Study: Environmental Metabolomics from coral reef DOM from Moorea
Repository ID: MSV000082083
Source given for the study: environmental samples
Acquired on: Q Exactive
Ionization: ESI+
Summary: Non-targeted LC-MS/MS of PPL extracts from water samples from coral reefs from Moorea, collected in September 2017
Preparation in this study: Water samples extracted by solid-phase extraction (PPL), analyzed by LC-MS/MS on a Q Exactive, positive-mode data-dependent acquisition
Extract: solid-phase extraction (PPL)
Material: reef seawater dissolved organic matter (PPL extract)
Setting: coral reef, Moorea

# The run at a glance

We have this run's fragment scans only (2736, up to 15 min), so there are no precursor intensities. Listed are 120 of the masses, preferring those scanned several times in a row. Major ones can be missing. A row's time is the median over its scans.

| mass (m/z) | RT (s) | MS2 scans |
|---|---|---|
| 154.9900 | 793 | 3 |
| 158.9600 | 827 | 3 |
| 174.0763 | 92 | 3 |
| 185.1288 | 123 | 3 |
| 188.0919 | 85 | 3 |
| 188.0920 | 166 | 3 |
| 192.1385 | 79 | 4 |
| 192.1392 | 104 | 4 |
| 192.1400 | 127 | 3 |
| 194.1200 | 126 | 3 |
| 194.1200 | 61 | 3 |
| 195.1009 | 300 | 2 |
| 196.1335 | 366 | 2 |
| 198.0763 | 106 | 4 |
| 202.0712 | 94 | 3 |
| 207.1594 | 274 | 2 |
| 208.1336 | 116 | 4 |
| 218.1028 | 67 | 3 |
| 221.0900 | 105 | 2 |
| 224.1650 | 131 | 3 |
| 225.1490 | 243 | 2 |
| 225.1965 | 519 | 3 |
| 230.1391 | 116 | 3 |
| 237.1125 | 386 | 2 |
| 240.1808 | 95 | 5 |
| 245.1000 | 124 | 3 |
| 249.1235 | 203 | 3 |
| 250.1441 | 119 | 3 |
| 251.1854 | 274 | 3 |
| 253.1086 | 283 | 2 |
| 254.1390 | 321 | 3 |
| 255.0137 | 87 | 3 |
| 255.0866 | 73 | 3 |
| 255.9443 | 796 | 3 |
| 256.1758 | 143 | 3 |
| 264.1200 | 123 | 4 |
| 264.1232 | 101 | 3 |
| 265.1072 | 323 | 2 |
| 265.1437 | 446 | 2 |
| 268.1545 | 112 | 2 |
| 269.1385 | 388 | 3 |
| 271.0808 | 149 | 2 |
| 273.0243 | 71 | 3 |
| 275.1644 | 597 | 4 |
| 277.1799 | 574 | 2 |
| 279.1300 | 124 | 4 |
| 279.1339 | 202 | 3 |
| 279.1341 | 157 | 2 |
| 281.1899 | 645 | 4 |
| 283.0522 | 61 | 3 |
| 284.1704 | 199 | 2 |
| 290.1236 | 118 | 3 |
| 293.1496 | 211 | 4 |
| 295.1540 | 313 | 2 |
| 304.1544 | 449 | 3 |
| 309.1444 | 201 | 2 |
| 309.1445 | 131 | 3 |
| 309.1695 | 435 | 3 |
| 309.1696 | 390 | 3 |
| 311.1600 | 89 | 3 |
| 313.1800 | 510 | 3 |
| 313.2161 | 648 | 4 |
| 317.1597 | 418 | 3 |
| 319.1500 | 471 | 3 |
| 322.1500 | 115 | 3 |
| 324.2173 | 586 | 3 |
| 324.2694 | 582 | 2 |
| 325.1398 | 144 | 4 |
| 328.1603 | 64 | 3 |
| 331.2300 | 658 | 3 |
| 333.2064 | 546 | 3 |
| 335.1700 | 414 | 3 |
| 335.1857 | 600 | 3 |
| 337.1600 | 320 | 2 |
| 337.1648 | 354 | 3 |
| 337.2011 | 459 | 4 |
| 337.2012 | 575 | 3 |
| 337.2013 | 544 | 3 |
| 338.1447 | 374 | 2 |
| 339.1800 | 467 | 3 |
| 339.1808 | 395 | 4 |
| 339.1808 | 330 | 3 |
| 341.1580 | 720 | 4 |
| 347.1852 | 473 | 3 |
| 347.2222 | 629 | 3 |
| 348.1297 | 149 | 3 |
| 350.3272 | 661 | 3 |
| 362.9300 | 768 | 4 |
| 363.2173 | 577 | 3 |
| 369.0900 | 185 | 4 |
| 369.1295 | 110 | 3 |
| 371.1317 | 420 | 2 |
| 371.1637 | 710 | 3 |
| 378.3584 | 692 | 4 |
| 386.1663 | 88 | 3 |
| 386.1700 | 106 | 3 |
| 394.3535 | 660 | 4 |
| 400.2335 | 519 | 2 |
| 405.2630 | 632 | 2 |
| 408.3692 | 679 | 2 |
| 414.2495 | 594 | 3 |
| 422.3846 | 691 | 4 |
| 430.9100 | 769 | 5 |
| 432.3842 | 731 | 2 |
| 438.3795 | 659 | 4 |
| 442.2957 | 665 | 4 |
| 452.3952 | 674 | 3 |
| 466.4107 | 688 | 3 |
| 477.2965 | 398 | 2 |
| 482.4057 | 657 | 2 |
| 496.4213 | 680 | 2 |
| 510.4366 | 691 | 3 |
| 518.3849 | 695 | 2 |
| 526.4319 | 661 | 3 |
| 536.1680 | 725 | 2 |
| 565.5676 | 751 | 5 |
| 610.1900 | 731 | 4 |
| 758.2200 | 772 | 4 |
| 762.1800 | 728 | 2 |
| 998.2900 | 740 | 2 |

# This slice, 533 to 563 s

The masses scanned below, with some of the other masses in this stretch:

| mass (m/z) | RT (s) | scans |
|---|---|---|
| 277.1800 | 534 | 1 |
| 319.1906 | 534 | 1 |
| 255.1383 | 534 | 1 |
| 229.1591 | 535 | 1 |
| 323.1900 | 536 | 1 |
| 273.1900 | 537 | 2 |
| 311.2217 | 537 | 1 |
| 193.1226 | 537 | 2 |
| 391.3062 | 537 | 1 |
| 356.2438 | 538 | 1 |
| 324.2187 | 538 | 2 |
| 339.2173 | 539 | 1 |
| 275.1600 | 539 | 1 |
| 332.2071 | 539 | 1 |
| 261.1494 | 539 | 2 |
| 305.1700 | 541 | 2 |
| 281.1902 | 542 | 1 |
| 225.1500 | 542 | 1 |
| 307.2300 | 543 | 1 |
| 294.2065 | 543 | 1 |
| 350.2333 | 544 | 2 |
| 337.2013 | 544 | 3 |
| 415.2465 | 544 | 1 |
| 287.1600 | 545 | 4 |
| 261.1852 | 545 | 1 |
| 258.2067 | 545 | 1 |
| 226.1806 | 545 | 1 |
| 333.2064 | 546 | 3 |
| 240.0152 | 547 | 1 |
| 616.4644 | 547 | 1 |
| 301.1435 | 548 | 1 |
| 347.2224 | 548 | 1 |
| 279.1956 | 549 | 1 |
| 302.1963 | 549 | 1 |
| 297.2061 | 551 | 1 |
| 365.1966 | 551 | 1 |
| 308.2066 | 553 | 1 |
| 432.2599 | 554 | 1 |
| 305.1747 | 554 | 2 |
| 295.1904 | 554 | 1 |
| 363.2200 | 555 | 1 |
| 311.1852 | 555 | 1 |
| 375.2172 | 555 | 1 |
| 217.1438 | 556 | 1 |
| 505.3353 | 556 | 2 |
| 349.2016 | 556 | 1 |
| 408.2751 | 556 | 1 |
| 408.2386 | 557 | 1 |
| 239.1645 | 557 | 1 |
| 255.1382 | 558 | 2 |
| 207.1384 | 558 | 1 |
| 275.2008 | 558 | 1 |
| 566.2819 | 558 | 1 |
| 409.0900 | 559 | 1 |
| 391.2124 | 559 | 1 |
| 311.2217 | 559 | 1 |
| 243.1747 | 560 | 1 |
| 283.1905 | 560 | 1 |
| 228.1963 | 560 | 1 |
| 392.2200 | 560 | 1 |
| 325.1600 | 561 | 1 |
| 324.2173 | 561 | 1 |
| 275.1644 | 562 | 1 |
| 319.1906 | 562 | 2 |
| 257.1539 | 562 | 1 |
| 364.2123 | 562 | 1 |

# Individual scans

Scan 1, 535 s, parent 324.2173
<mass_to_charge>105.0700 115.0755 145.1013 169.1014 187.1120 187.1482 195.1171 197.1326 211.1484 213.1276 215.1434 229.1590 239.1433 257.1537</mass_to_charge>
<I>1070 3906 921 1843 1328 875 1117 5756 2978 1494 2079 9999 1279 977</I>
The ion is C18H30NO4+. Confidence 1.00.
Peak assignments: 105.0700 C8H9+; 115.0755 C6H11O2+; 169.1014 C13H13+; 187.1482 C14H19+ loss of C4H11NO4; 195.1171 C15H15+; 197.1326 C15H17+; 211.1484 C16H19+; 213.1276 C15H17O+; 215.1434 C15H19O+; 229.1590 C16H21O+; 239.1433 C17H19O+; 257.1537 C17H21O2+

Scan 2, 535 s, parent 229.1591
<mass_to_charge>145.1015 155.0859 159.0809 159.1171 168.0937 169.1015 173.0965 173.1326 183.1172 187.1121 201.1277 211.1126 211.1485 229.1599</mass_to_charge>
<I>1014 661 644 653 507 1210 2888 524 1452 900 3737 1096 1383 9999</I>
The ion is C16H21O+. Confidence 1.00.
Peak assignments: 155.0859 C12H11+ loss of C4H10O; 159.0809 C11H11O+ loss of C5H10; 159.1171 C12H15+ loss of C4H6O; 168.0937 C13H12+•; 169.1015 C13H13+ loss of C3H8O; 173.0965 C12H13O+ loss of C4H8; 173.1326 C13H17+ loss of C3H4O; 183.1172 C14H15+ loss of C2H6O; 187.1121 C13H15O+ loss of C3H6; 201.1277 C14H17O+ loss of C2H4; 211.1485 C16H19+ loss of H2O; 229.1599 C16H21O+ precursor

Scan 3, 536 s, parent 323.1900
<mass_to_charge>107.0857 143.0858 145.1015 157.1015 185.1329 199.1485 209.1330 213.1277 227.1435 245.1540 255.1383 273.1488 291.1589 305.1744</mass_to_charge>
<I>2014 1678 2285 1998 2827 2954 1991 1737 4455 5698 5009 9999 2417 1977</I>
Fragments with one fitting formula: 157.1015 C12H13+, 143.0858 C11H11+, 107.0857 C8H11+.

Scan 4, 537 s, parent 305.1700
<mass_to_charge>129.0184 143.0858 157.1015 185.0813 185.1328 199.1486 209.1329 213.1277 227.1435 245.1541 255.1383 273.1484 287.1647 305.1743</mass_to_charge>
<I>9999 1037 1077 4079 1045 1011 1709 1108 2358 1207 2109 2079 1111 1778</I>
Fragments with one fitting formula: 157.1015 C12H13+, 143.0858 C11H11+, 129.0184 C5H5O4+.

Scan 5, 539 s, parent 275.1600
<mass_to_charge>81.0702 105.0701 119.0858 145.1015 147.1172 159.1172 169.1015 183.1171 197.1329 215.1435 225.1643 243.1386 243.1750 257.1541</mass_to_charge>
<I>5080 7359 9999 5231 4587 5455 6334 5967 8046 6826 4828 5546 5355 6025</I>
Fragments with one fitting formula: 105.0701 C8H9+, 81.0702 C6H9+.

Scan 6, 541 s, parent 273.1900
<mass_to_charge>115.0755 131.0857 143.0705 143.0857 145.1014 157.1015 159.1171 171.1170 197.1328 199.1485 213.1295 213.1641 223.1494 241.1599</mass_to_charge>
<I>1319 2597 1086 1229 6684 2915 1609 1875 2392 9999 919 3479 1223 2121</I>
Fragments with one fitting formula: 115.0755 C6H11O2+.

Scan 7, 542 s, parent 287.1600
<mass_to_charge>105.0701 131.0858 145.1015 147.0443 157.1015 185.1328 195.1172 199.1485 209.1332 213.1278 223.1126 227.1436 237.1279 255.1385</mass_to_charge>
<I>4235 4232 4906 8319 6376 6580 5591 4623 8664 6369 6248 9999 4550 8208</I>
Fragments with one fitting formula: 105.0701 C8H9+.

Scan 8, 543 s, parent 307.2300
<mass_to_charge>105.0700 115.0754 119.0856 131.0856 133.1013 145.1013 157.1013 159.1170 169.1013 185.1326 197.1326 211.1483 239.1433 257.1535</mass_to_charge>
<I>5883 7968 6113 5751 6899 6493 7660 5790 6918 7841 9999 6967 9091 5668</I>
Fragments with one fitting formula: 105.0700 C8H9+.

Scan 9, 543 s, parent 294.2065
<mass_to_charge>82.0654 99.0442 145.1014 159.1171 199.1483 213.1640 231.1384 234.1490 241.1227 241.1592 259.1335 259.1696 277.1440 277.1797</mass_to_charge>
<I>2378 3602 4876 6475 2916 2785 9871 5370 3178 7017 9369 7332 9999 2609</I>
Tentative composition C17H28NO3+. Confidence 0.82.
Peak assignments: 99.0442 C5H7O2+ loss of C12H21NO; 159.1171 C12H15+ loss of C5H13NO3; 199.1483 C15H19+; 213.1640 C16H21+; 231.1384 C15H19O2+; 234.1490 C14H20NO2+ loss of C3H8O; 241.1592 C17H21O+ loss of 2 H2O + NH3; 259.1696 C17H23O2+ loss of H2O + NH3; 277.1797 C17H25O3+ loss of NH3

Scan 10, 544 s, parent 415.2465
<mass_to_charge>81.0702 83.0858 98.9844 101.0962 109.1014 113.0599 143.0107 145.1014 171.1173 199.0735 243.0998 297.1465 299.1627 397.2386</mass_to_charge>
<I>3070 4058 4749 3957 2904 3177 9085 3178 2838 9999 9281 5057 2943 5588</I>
[M+H]+ of C18H39O8P; probably bis(2-butoxyethyl) 2-(3-hydroxybutoxy)ethyl phosphate, CCCCOCCOP(=O)(OCCOCCCC)OCCOCCC(C)O or a near isomer. Confidence 0.77.
Peak assignments: 81.0702 C6H9+; 83.0858 C6H11+; 98.9844 H4O4P+; 101.0962 C6H13O+; 109.1014 C8H13+; 113.0599 C6H9O2+; 143.0107 C2H8O5P+; 171.1173 C13H15+; 199.0735 C6H16O5P+; 243.0998 C8H20O6P+ loss of C10H20O2; 297.1465 C12H26O6P+ loss of C6H14O2; 299.1627 C12H28O6P+ loss of C6H12O2

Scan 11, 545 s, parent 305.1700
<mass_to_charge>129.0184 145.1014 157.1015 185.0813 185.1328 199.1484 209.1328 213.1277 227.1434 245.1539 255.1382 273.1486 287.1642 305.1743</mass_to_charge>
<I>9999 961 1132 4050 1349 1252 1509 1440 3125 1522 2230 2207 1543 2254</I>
Fragments with one fitting formula: 157.1015 C12H13+, 129.0184 C5H5O4+.

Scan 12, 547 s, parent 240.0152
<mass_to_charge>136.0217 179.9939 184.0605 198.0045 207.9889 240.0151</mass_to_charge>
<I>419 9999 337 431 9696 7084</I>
[M+H]+ of C10H9NO2S2, probably methyl 2-(1,3-benzothiazol-2-ylsulfanyl)acetate, COC(=O)CSc1nc2ccccc2s1. Confidence 0.80. Likely class: Benzothiazoles.
Peak assignments: 136.0217 C7H6NS+ (piece *c1nc2ccccc2s1); 179.9939 C8H6NS2+ (piece *CSc1nc2ccccc2s1); 198.0045 C8H8NOS2+ loss of C2H2O; 207.9889 C9H6NOS2+ loss of CH4O; 240.0151 C10H10NO2S2+ precursor
Possible structures for C10H9NO2S2 [M+H]+ (probability): methyl 2-(1,3-benzothiazol-2-ylsulfanyl)acetate, COC(=O)CSc1nc2ccccc2s1, p=0.80; other, p=0.20

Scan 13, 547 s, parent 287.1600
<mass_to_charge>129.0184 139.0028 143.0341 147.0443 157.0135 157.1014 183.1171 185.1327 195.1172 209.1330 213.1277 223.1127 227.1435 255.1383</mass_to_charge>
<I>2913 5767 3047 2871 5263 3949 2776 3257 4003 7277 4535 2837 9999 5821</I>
Fragments with one fitting formula: 157.0135 C6H5O5+, 143.0341 C6H7O4+, 129.0184 C5H5O4+.

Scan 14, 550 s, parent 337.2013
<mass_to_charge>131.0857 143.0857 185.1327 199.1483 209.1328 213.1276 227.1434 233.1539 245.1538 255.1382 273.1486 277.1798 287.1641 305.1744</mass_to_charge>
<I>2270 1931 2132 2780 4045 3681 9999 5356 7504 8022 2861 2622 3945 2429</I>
Ion C19H29O5+, likely [M+H]+ of C19H28O5; structure open. Confidence 0.84.
Peak assignments: 143.0857 C11H11+ loss of C8H18O5; 185.1327 C14H17+ loss of C5H12O5; 199.1483 C15H19+ loss of C4H10O5; 209.1328 C16H17+; 227.1434 C16H19O+; 233.1539 C15H21O2+ loss of C4H8O3; 245.1538 C16H21O2+ loss of C3H8O3; 255.1382 C17H19O2+; 273.1486 C17H21O3+; 277.1798 C17H25O3+ loss of C2H4O2; 287.1641 C18H23O3+; 305.1744 C18H25O4+ loss of CH4O

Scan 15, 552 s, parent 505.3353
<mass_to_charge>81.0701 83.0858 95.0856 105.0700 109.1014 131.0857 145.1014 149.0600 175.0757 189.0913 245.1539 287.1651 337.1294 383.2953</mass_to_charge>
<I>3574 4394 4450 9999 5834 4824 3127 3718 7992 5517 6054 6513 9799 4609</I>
Fragments with one fitting formula: 109.1014 C8H13+, 105.0700 C8H9+, 95.0856 C7H11+, 83.0858 C6H11+, 81.0701 C6H9+.

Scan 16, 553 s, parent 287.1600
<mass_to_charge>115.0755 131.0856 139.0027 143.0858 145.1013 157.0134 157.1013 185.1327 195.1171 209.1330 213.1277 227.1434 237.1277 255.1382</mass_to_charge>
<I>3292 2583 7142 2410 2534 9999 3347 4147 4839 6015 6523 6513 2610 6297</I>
Fragments with one fitting formula: 157.0134 C6H5O5+, 115.0755 C6H11O2+.

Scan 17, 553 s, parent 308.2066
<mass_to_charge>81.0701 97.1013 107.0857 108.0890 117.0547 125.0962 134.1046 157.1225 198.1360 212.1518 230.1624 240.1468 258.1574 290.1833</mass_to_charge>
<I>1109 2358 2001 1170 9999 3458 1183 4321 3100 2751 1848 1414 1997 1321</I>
Fragments with one fitting formula: 157.1225 C9H17O2+, 117.0547 C5H9O3+, 107.0857 C8H11+, 97.1013 C7H13+, 81.0701 C6H9+. Candidate ion formulas, none certain: C14H30NO6+, score 0.11.

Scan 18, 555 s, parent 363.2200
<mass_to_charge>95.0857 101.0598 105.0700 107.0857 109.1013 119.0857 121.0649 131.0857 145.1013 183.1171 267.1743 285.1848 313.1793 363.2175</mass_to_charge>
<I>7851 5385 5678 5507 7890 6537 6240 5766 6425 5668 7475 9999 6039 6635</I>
Tentative composition C21H31O5+. Confidence 0.80.
Peak assignments: 95.0857 C7H11+; 101.0598 C5H9O2+; 105.0700 C8H9+; 107.0857 C8H11+; 109.1013 C8H13+; 119.0857 C9H11+; 121.0649 C8H9O+; 183.1171 C14H15+ loss of C7H16O5; 267.1743 C19H23O+; 285.1848 C19H25O2+ loss of C2H6O3; 313.1793 C20H25O3+; 363.2175 C21H31O5+ precursor

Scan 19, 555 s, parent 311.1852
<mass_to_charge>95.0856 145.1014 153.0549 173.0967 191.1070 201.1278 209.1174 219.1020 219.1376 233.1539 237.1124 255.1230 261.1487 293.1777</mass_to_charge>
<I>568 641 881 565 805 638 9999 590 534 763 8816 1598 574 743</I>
Tentative composition C17H27O5+. Confidence 0.83.
Peak assignments: 95.0856 C7H11+; 153.0549 C8H9O3+ loss of C9H18O2; 191.1070 C12H15O2+ loss of C5H12O3; 201.1278 C14H17O+; 209.1174 C12H17O3+ loss of C5H10O2; 219.1376 C14H19O2+ loss of C3H8O3; 233.1539 C15H21O2+ loss of C2H6O3; 237.1124 C13H17O4+ loss of C4H10O; 255.1230 C13H19O5+ loss of C4H8; 261.1487 C16H21O3+

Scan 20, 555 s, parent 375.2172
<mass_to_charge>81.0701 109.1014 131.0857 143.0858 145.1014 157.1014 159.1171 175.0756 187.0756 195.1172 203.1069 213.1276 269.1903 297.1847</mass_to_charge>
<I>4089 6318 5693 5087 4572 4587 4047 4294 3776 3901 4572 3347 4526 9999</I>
The ion is C22H31O5+. Confidence 1.00.
Peak assignments: 81.0701 C6H9+; 109.1014 C8H13+; 143.0858 C11H11+; 157.1014 C12H13+; 159.1171 C12H15+; 175.0756 C11H11O2+; 187.0756 C12H11O2+ loss of C10H20O3; 195.1172 C15H15+ loss of C7H16O5; 203.1069 C13H15O2+ loss of C9H16O3; 213.1276 C15H17O+ loss of C7H14O4; 269.1903 C19H25O+ loss of C3H6O4; 297.1847 C20H25O2+ loss of C2H6O3

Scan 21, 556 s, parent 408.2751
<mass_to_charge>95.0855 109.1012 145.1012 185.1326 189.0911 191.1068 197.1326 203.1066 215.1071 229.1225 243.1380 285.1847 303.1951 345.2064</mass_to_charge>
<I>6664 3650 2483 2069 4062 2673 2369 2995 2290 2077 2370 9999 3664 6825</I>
Ion C23H38NO5+, likely [M+NH4]+ of C23H34O5; structure open. Confidence 0.86.
Peak assignments: 95.0855 C7H11+; 109.1012 C8H13+; 185.1326 C14H17+; 189.0911 C12H13O2+; 191.1068 C12H15O2+; 197.1326 C15H17+; 203.1066 C13H15O2+; 215.1071 C14H15O2+; 303.1951 C19H27O3+ loss of C4H11NO2; 345.2064 C21H29O4+

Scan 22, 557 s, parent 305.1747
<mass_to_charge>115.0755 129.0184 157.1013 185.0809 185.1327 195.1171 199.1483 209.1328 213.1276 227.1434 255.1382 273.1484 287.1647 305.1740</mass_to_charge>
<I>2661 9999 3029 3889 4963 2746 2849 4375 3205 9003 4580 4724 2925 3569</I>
The ion is C18H25O4+. A better scan would help confirm this. Confidence 0.96.
Peak assignments: 115.0755 C6H11O2+ loss of C12H14O2; 129.0184 C5H5O4+ loss of C13H20; 157.1013 C12H13+ loss of C6H12O4; 185.0809 C9H13O4+ loss of C9H12; 185.1327 C14H17+ loss of C4H8O4; 195.1171 C15H15+; 199.1483 C15H19+ loss of C3H6O4; 209.1328 C16H17+; 213.1276 C15H17O+ loss of C3H8O3; 227.1434 C16H19O+ loss of C2H6O3; 255.1382 C17H19O2+; 273.1484 C17H21O3+ loss of CH4O; 287.1647 C18H23O3+ loss of H2O; 305.1740 C18H25O4+ precursor

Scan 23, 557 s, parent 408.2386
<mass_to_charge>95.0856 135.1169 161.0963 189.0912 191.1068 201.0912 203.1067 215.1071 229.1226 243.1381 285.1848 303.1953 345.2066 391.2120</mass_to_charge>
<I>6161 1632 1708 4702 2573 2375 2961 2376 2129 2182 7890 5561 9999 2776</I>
Ion C22H34NO6+, likely [M+NH4]+ of C22H30O6; structure open. Confidence 0.98.
Peak assignments: 95.0856 C7H11+; 135.1169 C10H15+; 161.0963 C11H13O+; 189.0912 C12H13O2+; 191.1068 C12H15O2+; 201.0912 C13H13O2+; 203.1067 C13H15O2+; 215.1071 C14H15O2+ loss of C8H19NO4; 229.1226 C15H17O2+ loss of C7H17NO4; 243.1381 C16H19O2+ loss of C6H15NO4; 285.1848 C19H25O2+ loss of C3H9NO4; 303.1953 C19H27O3+ loss of C3H7NO3; 345.2066 C21H29O4+ loss of CH5NO2; 391.2120 C22H31O6+ loss of NH3

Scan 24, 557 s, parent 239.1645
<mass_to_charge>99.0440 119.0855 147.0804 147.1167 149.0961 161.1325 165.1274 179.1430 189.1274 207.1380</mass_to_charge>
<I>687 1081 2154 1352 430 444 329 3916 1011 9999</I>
Ion C14H23O3+, likely [M+H]+ of C14H22O3; structure open. Confidence 0.95.
Peak assignments: 99.0440 C5H7O2+ loss of C9H16O; 119.0855 C9H11+ loss of C5H12O3; 147.1167 C11H15+ loss of C3H8O3; 149.0961 C10H13O+ loss of C4H10O2; 161.1325 C12H17+ loss of C2H6O3; 179.1430 C12H19O+ loss of C2H4O2; 189.1274 C13H17O+; 207.1380 C13H19O2+ loss of CH4O

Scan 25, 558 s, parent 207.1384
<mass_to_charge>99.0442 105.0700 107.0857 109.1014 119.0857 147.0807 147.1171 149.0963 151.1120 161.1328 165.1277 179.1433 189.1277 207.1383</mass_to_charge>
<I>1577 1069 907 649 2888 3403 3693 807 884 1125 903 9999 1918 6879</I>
The ion is C13H19O2+. Confidence 1.00.
Peak assignments: 99.0442 C5H7O2+ loss of C8H12; 105.0700 C8H9+ loss of C5H10O2; 107.0857 C8H11+ loss of C5H8O2; 109.1014 C8H13+ loss of C5H6O2; 119.0857 C9H11+ loss of C4H8O2; 147.0807 C10H11O+ loss of C3H8O; 147.1171 C11H15+ loss of C2H4O2; 149.0963 C10H13O+ loss of C3H6O; 151.1120 C10H15O+ loss of C3H4O; 161.1328 C12H17+ loss of CH2O2; 165.1277 C11H17O+ loss of C2H2O; 179.1433 C12H19O+ loss of CO; 189.1277 C13H17O+ loss of H2O; 207.1383 C13H19O2+ precursor

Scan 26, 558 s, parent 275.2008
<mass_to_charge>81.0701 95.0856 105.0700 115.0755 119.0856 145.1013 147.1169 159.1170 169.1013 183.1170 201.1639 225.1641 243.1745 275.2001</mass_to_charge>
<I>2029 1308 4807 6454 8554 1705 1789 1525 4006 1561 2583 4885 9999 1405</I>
The ion is C18H27O2+. Confidence 1.00.
Peak assignments: 81.0701 C6H9+ loss of C12H18O2; 95.0856 C7H11+ loss of C11H16O2; 105.0700 C8H9+ loss of C10H18O2; 115.0755 C6H11O2+ loss of C12H16; 119.0856 C9H11+ loss of C9H16O2; 147.1169 C11H15+ loss of C7H12O2; 159.1170 C12H15+ loss of C6H12O2; 201.1639 C15H21+ loss of C3H6O2; 225.1641 C17H21+; 243.1745 C17H23O+ loss of CH4O; 275.2001 C18H27O2+ precursor

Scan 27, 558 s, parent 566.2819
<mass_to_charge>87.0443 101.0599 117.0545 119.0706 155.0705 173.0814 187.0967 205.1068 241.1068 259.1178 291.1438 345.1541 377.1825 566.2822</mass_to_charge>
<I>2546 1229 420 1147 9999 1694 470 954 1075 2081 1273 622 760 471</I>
Ion C25H44NO13+, likely [M+NH4]+ of C25H40O13; structure open. Confidence 0.97. Likely class: Carboxylic acids and derivatives.
Peak assignments: 87.0443 C4H7O2+; 101.0599 C5H9O2+; 117.0545 C5H9O3+; 119.0706 C5H11O3+; 155.0705 C8H11O3+; 173.0814 C8H13O4+; 187.0967 C9H15O4+; 205.1068 C9H17O5+; 241.1068 C12H17O5+; 259.1178 C12H19O6+; 291.1438 C13H23O7+; 345.1541 C16H25O8+; 566.2822 C25H44NO13+ precursor
Possible structures for C25H40O13 [M+NH4]+ (probability): COC(=O)CC(C)OC(=O)CC(C)OC(=O)CC(C)OC(=O)CC(C)OC(=O)CC(C)OC(=O)CC(C)O (in silico), p=0.16; other, p=0.84

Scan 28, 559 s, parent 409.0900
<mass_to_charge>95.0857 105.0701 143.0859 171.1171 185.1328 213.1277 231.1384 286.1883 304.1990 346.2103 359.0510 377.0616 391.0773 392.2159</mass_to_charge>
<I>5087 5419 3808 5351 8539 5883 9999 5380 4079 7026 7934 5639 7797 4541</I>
Fragments with one fitting formula: 171.1171 C13H15+, 143.0859 C11H11+, 105.0701 C8H9+, 95.0857 C7H11+. Candidate ion formulas, none certain: C20H20Cl2FN2O2+, score 0.42.

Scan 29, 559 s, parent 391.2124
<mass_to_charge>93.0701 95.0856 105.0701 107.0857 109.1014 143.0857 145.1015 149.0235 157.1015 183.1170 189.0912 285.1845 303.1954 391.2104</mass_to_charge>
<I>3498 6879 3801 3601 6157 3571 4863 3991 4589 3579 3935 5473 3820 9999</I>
Appears at about the same time as scan 23, and together they fit one molecule, C22H30O6, as [M+NH4]+ there and [M+H]+ here. So this ion is probably C22H31O6+.
Peak assignments: 93.0701 C7H9+; 95.0856 C7H11+; 105.0701 C8H9+; 107.0857 C8H11+; 109.1014 C8H13+; 143.0857 C11H11+; 149.0235 C8H5O3+; 157.1015 C12H13+; 183.1170 C14H15+; 189.0912 C12H13O2+; 285.1845 C19H25O2+ loss of C3H6O4; 303.1954 C19H27O3+ loss of C3H4O3; 391.2104 C22H31O6+ precursor

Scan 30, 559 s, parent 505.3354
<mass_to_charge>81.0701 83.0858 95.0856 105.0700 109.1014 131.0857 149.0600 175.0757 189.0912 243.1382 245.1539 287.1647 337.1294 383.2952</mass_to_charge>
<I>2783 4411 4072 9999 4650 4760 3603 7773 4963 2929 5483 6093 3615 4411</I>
Candidate ion formulas, none certain: C30H49O4S+, score 0.77. If C30H49O4S+: fragment formulas: 383.2952 C26H39O2+, 287.1647 C18H23O3+, 245.1539 C16H21O2+, 243.1382 C16H19O2+, 189.0912 C12H13O2+, 175.0757 C11H11O2+, 149.0600 C9H9O2+, 109.1014 C8H13+, 105.0700 C8H9+, 95.0856 C7H11+, 83.0858 C6H11+, 81.0701 C6H9+.

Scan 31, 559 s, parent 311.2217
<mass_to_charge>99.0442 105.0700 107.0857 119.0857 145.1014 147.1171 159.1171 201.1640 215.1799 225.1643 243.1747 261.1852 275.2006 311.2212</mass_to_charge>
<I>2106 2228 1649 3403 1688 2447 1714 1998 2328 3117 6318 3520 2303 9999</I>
The ion is C18H31O4+. Confidence 0.91.
Peak assignments: 99.0442 C5H7O2+; 105.0700 C8H9+; 107.0857 C8H11+; 119.0857 C9H11+ loss of C9H20O4; 147.1171 C11H15+ loss of C7H16O4; 159.1171 C12H15+; 201.1640 C15H21+; 215.1799 C16H23+; 225.1643 C17H21+; 243.1747 C17H23O+; 261.1852 C17H25O2+; 275.2006 C18H27O2+ loss of 2 H2O; 311.2212 C18H31O4+ precursor

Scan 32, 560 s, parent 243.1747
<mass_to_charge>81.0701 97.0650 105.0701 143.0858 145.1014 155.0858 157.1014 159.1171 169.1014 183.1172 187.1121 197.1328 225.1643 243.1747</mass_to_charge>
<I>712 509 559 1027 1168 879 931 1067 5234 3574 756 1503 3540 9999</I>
The ion is C17H23O+. Confidence 1.00.
Peak assignments: 81.0701 C6H9+ loss of C11H14O; 97.0650 C6H9O+ loss of C11H14; 105.0701 C8H9+ loss of C9H14O; 143.0858 C11H11+ loss of C6H12O; 155.0858 C12H11+ loss of C5H12O; 157.1014 C12H13+ loss of C5H10O; 159.1171 C12H15+ loss of C5H8O; 169.1014 C13H13+ loss of C4H10O; 183.1172 C14H15+ loss of C3H8O; 187.1121 C13H15O+ loss of C4H8; 197.1328 C15H17+ loss of C2H6O; 225.1643 C17H21+ loss of H2O; 243.1747 C17H23O+ precursor

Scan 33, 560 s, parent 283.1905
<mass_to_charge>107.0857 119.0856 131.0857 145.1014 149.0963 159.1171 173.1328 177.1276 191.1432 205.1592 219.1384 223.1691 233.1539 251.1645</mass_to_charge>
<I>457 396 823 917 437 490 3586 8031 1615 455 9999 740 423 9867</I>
Ion C16H27O4+, likely [M+H]+ of C16H26O4; structure open. Confidence 0.96.
Peak assignments: 107.0857 C8H11+ loss of C8H16O4; 149.0963 C10H13O+ loss of C6H14O3; 173.1328 C13H17+; 177.1276 C12H17O+ loss of C4H10O3; 191.1432 C13H19O+ loss of C3H8O3; 205.1592 C14H21O+ loss of C2H6O3; 219.1384 C14H19O2+; 223.1691 C14H23O2+ loss of C2H4O2; 233.1539 C15H21O2+; 251.1645 C15H23O3+ loss of CH4O

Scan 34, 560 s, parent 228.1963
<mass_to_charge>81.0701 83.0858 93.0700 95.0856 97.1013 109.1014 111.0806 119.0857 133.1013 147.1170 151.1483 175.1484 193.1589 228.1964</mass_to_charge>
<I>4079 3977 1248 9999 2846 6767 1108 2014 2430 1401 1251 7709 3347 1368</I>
The ion is C13H26NO2+. Confidence 1.00. Likely class: Fatty Acyls.
Peak assignments: 81.0701 C6H9+ loss of C7H17NO2; 83.0858 C6H11+ loss of C7H15NO2; 93.0700 C7H9+; 95.0856 C7H11+ loss of C6H15NO2; 97.1013 C7H13+ loss of C6H13NO2; 109.1014 C8H13+ loss of C5H13NO2; 111.0806 C7H11O+ loss of C6H15NO; 119.0857 C9H11+; 133.1013 C10H13+; 147.1170 C11H15+; 151.1483 C11H19+ loss of C2H7NO2; 175.1484 C13H19+ loss of 2 H2O + NH3; 193.1589 C13H21O+ loss of H2O + NH3; 228.1964 C13H26NO2+ precursor

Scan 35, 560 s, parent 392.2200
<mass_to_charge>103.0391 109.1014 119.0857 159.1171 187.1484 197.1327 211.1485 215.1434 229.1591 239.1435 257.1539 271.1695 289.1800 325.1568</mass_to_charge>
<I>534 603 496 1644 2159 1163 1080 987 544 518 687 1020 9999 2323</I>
Fragments with one fitting formula: 159.1171 C12H15+, 109.1014 C8H13+, 103.0391 C4H7O3+. Candidate ion formulas, none certain: C18H35NO6P+, score 0.25.

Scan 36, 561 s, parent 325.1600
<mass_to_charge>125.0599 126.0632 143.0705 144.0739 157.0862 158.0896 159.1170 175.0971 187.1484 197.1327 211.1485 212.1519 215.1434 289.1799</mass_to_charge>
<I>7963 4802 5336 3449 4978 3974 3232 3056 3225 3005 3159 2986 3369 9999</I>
Probably not a sample metabolite as such: calcium adduct ion, CaC12H31NO4S+. Confidence 0.51.

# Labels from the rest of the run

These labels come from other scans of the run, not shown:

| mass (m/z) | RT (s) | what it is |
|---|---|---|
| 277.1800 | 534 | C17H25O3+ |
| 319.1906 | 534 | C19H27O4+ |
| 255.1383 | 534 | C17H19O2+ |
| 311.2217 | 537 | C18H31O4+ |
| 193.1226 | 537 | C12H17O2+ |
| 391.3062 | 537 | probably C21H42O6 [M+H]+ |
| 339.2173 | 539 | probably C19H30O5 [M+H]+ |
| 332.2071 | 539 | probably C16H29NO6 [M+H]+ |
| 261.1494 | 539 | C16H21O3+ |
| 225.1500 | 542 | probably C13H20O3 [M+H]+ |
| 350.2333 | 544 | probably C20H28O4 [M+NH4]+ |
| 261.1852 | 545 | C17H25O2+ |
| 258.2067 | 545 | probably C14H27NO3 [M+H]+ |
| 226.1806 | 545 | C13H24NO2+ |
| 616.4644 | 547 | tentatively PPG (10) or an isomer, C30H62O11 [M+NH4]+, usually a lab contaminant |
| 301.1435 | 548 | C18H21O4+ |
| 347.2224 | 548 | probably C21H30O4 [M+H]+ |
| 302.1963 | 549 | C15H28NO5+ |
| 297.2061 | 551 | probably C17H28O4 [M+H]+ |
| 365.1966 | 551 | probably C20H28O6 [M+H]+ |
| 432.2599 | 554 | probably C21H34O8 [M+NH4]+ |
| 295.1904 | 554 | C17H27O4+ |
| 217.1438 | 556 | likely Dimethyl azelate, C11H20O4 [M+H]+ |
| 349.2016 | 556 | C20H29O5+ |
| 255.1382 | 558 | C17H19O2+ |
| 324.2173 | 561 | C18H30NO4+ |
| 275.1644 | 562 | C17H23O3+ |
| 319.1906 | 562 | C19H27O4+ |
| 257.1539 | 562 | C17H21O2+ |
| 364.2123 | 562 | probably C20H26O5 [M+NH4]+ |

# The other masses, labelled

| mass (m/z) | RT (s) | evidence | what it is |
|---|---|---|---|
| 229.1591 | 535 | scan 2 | C16H21O+ |
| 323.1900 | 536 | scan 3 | unassigned |
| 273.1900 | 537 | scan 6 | unassigned |
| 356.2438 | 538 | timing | probably [M+NH4]+ of the molecule that gives 339.2173 (C19H30O5) |
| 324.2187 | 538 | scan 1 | C18H30NO4+ |
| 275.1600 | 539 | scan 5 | unassigned |
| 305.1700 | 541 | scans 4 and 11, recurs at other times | unassigned (perhaps background, or a peak's tail) |
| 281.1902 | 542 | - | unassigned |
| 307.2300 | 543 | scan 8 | unassigned |
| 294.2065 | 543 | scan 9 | tentatively C17H28NO3+ |
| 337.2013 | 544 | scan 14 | probably C19H28O5 [M+H]+ |
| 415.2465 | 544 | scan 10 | likely bis(2-butoxyethyl) 2-(3-hydroxybutoxy)ethyl phosphate or an isomer, C18H39O8P [M+H]+, usually a lab contaminant |
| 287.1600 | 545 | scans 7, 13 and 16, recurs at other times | unassigned (perhaps background, or a peak's tail) |
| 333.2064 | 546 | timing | probably [M+H]+ of the molecule that gives 350.2333 (C20H28O4) |
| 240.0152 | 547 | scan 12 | likely methyl 2-(1,3-benzothiazol-2-ylsulfanyl)acetate, C10H9NO2S2 [M+H]+, usually a lab contaminant |
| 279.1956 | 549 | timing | probably [M+H-H2O]+ of the molecule that gives 297.2061 (C17H28O4) |
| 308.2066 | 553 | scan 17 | unassigned |
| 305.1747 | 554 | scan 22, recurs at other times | probably C18H25O4+ (perhaps background, or a peak's tail) |
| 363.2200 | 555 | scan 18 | tentatively C21H31O5+ |
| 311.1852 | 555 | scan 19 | tentatively C17H27O5+ |
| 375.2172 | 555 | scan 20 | C22H31O5+ |
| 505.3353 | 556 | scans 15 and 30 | unassigned |
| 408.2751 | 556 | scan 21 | probably C23H34O5 [M+NH4]+ |
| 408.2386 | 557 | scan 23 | probably C22H30O6 [M+NH4]+ |
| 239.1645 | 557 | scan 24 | probably C14H22O3 [M+H]+ |
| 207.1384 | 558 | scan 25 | C13H19O2+ |
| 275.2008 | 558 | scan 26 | C18H27O2+ |
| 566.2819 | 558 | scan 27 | probably C25H40O13 [M+NH4]+ |
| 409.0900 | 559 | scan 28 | unassigned |
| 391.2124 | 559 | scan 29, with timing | probably [M+H]+ of the molecule that gives 408.2386 (C22H30O6) |
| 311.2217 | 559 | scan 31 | C18H31O4+ |
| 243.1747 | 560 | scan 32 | C17H23O+ |
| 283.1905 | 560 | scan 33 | probably C16H26O4 [M+H]+ |
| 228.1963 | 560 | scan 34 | C13H26NO2+ |
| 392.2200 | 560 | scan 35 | unassigned |
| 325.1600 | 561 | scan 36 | probably a calcium adduct ion |

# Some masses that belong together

- At 539 s, 2 masses probably come from one molecule, C19H30O5: 339.2173 [M+H]+ and 356.2438 [M+NH4]+.
- At 544 s, 2 masses probably come from one molecule, C20H28O4: 350.2333 [M+NH4]+ and 333.2064 [M+H]+.
- At 551 s, 2 masses probably come from one molecule, C17H28O4: 297.2061 [M+H]+ and 279.1956 [M+H-H2O]+.
- At 557 s, 2 masses probably come from one molecule, C22H30O6: 408.2386 [M+NH4]+ and 391.2124 [M+H]+.